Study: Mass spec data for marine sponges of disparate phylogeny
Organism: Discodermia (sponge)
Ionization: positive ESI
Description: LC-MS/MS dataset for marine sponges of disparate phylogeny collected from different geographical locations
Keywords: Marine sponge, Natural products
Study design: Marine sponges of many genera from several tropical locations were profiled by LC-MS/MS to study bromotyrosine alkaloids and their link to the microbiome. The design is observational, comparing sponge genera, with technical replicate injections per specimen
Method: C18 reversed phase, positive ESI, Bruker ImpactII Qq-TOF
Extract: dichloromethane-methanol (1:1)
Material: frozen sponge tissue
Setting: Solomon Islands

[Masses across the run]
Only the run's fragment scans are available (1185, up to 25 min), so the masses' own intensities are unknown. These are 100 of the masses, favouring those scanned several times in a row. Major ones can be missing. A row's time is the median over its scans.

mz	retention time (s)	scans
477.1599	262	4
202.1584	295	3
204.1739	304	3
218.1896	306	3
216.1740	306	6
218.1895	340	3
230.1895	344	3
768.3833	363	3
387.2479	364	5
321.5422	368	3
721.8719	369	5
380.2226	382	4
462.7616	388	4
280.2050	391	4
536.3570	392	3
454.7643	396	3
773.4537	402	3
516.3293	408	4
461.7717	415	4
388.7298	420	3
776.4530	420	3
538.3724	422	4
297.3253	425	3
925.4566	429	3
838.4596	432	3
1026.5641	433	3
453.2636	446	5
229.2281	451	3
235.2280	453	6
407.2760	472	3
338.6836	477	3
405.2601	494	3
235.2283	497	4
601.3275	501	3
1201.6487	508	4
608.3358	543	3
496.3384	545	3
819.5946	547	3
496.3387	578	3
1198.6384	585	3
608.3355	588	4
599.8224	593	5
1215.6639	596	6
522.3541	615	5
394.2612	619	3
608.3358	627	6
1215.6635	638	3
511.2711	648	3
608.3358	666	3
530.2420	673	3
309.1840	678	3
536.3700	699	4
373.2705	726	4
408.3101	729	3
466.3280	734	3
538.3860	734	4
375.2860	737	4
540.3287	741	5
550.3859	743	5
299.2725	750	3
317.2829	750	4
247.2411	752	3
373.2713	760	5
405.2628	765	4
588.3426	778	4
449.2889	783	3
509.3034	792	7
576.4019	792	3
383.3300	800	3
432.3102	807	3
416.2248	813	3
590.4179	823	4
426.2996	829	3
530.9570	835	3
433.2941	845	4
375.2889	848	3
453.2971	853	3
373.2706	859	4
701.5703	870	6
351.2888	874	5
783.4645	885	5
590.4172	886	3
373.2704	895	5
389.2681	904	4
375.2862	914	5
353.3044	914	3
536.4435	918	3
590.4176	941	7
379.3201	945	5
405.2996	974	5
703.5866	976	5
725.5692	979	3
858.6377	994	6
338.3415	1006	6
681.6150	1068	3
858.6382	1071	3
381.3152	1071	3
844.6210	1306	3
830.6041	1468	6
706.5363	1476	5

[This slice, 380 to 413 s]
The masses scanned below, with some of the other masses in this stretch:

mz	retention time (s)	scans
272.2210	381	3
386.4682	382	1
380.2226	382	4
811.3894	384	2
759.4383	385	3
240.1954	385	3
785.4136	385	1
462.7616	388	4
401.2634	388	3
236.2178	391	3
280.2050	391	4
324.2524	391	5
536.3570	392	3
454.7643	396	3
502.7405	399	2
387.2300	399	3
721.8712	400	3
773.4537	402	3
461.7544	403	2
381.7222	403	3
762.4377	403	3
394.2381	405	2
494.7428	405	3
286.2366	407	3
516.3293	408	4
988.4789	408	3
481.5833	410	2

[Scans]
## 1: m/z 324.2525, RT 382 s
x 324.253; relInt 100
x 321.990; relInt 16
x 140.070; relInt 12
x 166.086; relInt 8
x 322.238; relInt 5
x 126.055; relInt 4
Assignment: Tentative composition C19H34NO3+. Confidence 0.68.
Peak formulas, by exact mass:
- 324.253 precursor
- 166.086 C9H12NO2+
- 140.070 C7H10NO2+
- 126.055 C6H8NO2+

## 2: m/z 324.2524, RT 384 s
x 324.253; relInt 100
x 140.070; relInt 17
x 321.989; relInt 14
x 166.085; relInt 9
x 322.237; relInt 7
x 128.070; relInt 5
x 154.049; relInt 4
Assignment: Tentative composition C19H34NO3+. Confidence 0.68.
Peak formulas, by exact mass:
- 324.253 precursor
- 166.085 C9H12NO2+
- 154.049 C7H8NO3+
- 140.070 C7H10NO2+
- 128.070 C6H10NO2+

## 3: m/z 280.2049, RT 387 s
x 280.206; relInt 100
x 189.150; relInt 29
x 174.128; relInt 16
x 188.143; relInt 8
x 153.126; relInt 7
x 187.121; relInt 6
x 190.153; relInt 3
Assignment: Ion C20H26N+, likely [M+H]+ of C20H25N; structure open. Confidence 0.71.
Peak formulas, by exact mass:
- 280.206 precursor
- 189.150 C13H19N+•
- 188.143 C13H18N+ (C7H8 lost)
- 174.128 C12H16N+

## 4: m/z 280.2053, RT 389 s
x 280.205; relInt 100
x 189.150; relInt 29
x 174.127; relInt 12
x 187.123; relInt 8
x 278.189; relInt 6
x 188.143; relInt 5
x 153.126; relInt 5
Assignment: Ion C20H26N+, likely [M+H]+ of C20H25N; structure open. Confidence 0.71.
Peak formulas, by exact mass:
- 280.205 precursor
- 189.150 C13H19N+•
- 188.143 C13H18N+ (C7H8 lost)
- 174.127 C12H16N+

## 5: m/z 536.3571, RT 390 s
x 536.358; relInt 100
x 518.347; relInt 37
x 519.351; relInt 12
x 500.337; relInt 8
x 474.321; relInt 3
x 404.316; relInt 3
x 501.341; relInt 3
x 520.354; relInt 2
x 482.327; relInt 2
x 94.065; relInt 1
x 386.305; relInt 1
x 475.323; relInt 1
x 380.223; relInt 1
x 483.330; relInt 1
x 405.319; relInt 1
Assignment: Tentative composition C30H50NO7+. Confidence 0.83.
Peak formulas, by exact mass:
- 536.358 precursor
- 518.347 C30H48NO6+ (H2O lost)
- 500.337 C30H46NO5+ (2 H2O lost)
- 474.321 C28H44NO5+ (C2H6O2 lost)
- 404.316 C25H42NO3+

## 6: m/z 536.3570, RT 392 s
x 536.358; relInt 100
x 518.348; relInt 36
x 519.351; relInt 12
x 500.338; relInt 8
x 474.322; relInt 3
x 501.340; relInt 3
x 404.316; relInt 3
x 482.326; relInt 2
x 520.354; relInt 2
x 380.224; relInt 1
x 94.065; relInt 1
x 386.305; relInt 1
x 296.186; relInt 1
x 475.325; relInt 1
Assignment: Tentative composition C30H50NO7+. Confidence 0.83.
Peak formulas, by exact mass:
- 536.358 precursor
- 518.348 C30H48NO6+ (H2O lost)
- 482.326 C30H44NO4+ (3 H2O lost)
- 404.316 C25H42NO3+

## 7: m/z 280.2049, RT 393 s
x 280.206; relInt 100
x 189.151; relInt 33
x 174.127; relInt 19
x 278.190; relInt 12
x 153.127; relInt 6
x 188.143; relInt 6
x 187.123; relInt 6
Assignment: Ion C20H26N+, likely [M+H]+ of C20H25N; structure open. Confidence 0.71.
Peak formulas, by exact mass:
- 280.206 precursor
- 189.151 C13H19N+•
- 188.143 C13H18N+ (C7H8 lost)
- 174.127 C12H16N+

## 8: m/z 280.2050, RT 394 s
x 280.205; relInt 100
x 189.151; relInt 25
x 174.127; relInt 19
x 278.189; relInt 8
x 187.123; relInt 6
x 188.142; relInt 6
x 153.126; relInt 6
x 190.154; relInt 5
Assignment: Ion C20H26N+, likely [M+H]+ of C20H25N; structure open. Confidence 0.71.
Peak formulas, by exact mass:
- 280.205 precursor
- 189.151 C13H19N+•
- 188.142 C13H18N+ (C7H8 lost)
- 174.127 C12H16N+

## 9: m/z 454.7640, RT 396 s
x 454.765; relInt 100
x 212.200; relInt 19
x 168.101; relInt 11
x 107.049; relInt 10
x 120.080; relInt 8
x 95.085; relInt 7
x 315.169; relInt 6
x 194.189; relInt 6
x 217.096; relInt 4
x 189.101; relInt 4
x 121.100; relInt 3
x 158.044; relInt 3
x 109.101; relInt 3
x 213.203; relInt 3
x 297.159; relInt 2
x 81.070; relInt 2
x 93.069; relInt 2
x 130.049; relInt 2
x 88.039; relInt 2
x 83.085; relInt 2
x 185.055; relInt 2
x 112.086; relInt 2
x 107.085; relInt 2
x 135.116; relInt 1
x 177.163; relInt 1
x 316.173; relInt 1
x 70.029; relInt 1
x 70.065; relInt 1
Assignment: Small ions: 135.116 C10H15+, 130.049 C5H8NO3+, 121.100 C9H13+, 120.080 C8H10N+, 112.086 C5H10N3+, 109.101 C8H13+, 107.085 C8H11+, 107.049 C7H7O+, 95.085 C7H11+, 93.069 C7H9+, 88.039 C3H6NO2+, 83.085 C6H11+, 81.070 C6H9+, 70.065 C4H8N+, 70.029 C3H4NO+. Often a marker: 120.080 (phenylalanine immonium); isomers are possible.

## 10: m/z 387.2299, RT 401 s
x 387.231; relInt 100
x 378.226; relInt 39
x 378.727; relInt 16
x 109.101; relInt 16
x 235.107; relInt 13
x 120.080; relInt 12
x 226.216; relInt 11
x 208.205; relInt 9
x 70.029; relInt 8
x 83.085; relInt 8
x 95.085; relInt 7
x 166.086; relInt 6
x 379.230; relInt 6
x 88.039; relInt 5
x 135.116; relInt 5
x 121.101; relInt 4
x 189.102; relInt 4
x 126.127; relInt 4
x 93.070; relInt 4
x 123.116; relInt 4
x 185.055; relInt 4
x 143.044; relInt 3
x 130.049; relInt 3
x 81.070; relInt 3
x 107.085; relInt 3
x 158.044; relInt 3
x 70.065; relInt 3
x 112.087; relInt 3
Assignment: Small ions: 158.044 C6H8NO4+, 143.044 C5H7N2O3+, 135.116 C10H15+, 130.049 C5H8NO3+, 126.127 C8H16N+, 123.116 C9H15+, 121.101 C9H13+, 120.080 C8H10N+, 112.087 C5H10N3+, 109.101 C8H13+, 107.085 C8H11+, 95.085 C7H11+, 93.070 C7H9+, 88.039 C3H6NO2+, 83.085 C6H11+, 81.070 C6H9+, 70.065 C4H8N+, 70.029 C3H4NO+. Often a marker: 120.080 (phenylalanine immonium); isomers are possible.

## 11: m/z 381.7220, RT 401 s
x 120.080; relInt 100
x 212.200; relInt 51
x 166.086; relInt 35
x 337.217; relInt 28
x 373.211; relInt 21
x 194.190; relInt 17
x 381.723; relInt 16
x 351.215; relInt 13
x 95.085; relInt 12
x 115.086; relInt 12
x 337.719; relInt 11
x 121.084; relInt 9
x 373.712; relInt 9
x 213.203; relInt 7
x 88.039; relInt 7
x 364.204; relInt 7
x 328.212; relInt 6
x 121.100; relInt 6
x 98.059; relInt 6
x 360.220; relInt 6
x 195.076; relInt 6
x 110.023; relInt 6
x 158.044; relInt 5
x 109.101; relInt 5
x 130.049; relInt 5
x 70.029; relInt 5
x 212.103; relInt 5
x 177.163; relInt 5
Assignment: Small ions: 158.044 C6H8NO4+, 130.049 C5H8NO3+, 121.100 C9H13+, 120.080 C8H10N+, 115.086 C5H11N2O+, 110.023 C5H4NO2+, 109.101 C8H13+, 98.059 C5H8NO+, 95.085 C7H11+, 88.039 C3H6NO2+, 70.029 C3H4NO+. Often a marker: 120.080 (phenylalanine immonium); isomers are possible.

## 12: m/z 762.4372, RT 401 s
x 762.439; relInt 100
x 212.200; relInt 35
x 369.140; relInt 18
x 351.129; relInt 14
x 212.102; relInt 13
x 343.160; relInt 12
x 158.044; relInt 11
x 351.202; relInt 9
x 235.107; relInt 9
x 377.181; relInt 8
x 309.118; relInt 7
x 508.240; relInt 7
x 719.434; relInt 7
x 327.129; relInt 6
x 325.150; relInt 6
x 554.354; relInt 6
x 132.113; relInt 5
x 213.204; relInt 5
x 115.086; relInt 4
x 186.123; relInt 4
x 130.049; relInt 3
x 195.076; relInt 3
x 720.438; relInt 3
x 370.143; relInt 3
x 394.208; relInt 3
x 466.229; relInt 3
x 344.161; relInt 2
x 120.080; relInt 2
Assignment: Small ions: 158.044 C6H8NO4+, 132.113 C5H14N3O+, 130.049 C5H8NO3+, 120.080 C8H10N+, 115.086 C5H11N2O+.

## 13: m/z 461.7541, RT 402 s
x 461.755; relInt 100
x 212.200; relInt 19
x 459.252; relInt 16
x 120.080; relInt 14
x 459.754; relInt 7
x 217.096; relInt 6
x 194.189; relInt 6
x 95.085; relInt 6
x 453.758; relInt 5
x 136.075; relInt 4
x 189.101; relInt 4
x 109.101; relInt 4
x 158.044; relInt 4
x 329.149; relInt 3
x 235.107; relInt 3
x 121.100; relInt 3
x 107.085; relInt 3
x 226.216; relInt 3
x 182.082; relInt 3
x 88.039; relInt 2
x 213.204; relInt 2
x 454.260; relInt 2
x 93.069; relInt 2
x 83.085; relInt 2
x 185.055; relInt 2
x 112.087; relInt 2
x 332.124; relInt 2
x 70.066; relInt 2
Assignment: Small ions: 158.044 C6H8NO4+, 121.100 C9H13+, 120.080 C8H10N+, 109.101 C8H13+, 107.085 C8H11+, 95.085 C7H11+, 93.069 C7H9+, 88.039 C3H6NO2+, 83.085 C6H11+. Often a marker: 120.080 (phenylalanine immonium); isomers are possible.

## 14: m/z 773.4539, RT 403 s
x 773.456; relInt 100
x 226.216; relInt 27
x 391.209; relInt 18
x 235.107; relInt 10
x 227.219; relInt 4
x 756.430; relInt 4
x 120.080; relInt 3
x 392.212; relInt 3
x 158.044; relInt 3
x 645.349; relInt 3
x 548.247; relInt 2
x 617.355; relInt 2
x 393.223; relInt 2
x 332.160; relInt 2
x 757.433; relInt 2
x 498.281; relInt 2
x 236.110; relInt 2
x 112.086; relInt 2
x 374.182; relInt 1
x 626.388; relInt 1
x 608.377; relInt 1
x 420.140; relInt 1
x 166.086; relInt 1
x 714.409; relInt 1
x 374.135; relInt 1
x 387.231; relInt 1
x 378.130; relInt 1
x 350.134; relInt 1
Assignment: Small ions: 120.080 C8H10N+, 112.086 C5H10N3+.

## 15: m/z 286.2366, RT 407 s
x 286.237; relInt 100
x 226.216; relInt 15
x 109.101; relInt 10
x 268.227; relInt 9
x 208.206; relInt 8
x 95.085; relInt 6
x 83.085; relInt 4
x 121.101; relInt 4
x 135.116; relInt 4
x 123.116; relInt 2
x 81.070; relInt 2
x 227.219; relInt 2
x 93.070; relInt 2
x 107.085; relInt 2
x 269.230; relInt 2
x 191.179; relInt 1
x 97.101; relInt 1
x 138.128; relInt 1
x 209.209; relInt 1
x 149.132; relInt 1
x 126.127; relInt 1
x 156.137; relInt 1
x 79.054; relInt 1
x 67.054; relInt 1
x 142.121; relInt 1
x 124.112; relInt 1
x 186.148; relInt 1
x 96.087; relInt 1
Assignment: Ion C16H32NO3+, likely [M+H]+ of C16H31NO3; structure open. Confidence 0.75.
Peak formulas, by exact mass:
- 286.237 precursor
- 268.227 C16H30NO2+ (H2O lost)
- 226.216 C14H28NO+ (C2H4O2 lost)
- 208.206 C14H26N+ (C2H6O3 lost)
- 191.179 C14H23+
- 186.148 C10H20NO2+
- 156.137 C9H18NO+
- 149.132 C11H17+
- 142.121 C8H16NO+
- 138.128 C9H16N+
- 135.116 C10H15+
- 126.127 C8H16N+
- 124.112 C8H14N+
- 123.116 C9H15+
- 121.101 C9H13+
- 109.101 C8H13+
- 107.085 C8H11+
- 97.101 C7H13+
- 95.085 C7H11+
- 93.070 C7H9+
- 83.085 C6H11+
- 81.070 C6H9+
- 79.054 C6H7+
- 67.054 C5H7+

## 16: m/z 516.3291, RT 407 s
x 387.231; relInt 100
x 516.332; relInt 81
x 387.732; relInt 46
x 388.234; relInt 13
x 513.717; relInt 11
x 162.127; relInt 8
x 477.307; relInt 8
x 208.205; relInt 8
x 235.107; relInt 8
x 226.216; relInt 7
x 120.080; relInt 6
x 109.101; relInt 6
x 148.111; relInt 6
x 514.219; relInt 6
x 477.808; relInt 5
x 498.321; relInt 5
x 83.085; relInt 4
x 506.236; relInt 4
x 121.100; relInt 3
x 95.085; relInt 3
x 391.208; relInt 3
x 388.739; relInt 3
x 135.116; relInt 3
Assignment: Small ions: 162.127 C11H16N+, 148.111 C10H14N+, 120.080 C8H10N+, 109.101 C8H13+.

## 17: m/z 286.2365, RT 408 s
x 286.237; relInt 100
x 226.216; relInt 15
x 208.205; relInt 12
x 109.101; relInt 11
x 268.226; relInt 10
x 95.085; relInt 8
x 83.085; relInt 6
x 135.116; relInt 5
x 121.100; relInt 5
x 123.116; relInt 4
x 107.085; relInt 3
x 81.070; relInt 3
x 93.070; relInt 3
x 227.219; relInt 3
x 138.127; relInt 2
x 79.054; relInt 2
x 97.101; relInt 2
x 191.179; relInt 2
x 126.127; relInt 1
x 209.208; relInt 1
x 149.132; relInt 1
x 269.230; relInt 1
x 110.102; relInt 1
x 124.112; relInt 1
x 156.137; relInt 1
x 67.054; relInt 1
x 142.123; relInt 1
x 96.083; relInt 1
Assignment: Ion C16H32NO3+, likely [M+H]+ of C16H31NO3; structure open. Confidence 0.75.
Peak formulas, by exact mass:
- 286.237 precursor
- 268.226 C16H30NO2+ (H2O lost)
- 226.216 C14H28NO+ (C2H4O2 lost)
- 208.205 C14H26N+ (C2H6O3 lost)
- 191.179 C14H23+
- 156.137 C9H18NO+
- 149.132 C11H17+
- 142.123 C8H16NO+
- 138.127 C9H16N+
- 135.116 C10H15+
- 126.127 C8H16N+
- 124.112 C8H14N+
- 123.116 C9H15+
- 121.100 C9H13+
- 109.101 C8H13+
- 107.085 C8H11+
- 97.101 C7H13+
- 95.085 C7H11+
- 93.070 C7H9+
- 83.085 C6H11+
- 81.070 C6H9+
- 79.054 C6H7+
- 67.054 C5H7+

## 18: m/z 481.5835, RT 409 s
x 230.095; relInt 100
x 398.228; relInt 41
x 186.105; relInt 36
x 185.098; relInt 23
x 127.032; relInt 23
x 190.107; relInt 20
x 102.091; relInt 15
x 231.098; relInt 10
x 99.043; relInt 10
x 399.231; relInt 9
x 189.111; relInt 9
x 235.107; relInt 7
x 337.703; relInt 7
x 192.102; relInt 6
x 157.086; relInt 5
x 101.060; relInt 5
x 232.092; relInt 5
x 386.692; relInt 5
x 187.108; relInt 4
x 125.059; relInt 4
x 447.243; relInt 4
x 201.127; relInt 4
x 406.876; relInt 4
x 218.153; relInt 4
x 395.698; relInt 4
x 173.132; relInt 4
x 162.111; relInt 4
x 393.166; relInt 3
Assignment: Small ions: 157.086 C8H13O3+, 102.091 C5H12NO+, 99.043 C5H7O2+.

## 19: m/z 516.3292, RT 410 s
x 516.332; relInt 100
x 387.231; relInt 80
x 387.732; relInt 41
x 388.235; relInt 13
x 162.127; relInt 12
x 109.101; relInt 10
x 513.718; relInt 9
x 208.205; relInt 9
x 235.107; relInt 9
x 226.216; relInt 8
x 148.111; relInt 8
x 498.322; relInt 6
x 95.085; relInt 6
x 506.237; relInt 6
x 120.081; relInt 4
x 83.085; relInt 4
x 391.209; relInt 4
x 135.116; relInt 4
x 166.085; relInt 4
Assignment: Small ions: 162.127 C11H16N+, 148.111 C10H14N+, 120.081 C8H10N+, 109.101 C8H13+, 95.085 C7H11+, 83.085 C6H11+.

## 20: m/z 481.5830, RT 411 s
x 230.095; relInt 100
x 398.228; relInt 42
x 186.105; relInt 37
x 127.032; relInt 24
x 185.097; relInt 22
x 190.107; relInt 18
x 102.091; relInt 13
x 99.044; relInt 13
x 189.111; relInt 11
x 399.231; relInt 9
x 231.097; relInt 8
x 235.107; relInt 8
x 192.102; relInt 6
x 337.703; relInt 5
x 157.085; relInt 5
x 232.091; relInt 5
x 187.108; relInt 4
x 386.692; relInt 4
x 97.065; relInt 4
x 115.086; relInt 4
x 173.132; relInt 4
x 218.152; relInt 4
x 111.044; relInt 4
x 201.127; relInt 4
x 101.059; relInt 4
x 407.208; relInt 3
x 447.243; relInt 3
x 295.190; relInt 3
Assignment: Small ions: 102.091 C5H12NO+, 99.044 C5H7O2+.

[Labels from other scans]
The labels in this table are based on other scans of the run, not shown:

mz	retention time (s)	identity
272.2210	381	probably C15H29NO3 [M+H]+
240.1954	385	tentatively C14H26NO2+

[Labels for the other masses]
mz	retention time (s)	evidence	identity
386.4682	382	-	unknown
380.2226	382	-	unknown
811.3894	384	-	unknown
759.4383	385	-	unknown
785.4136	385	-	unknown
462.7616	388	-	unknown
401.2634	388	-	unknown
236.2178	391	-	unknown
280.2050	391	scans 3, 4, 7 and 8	probably C20H25N [M+H]+
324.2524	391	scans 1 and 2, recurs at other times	tentatively C19H34NO3+ (perhaps background, or a peak's tail)
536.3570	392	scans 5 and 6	tentatively C30H50NO7+
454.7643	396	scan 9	unknown
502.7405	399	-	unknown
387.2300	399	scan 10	unknown
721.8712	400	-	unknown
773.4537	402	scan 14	unknown
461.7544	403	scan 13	unknown
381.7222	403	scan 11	unknown
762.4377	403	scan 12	unknown
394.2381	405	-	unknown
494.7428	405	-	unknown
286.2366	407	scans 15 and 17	probably C16H31NO3 [M+H]+
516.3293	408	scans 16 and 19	unknown
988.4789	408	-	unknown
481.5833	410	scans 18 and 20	unknown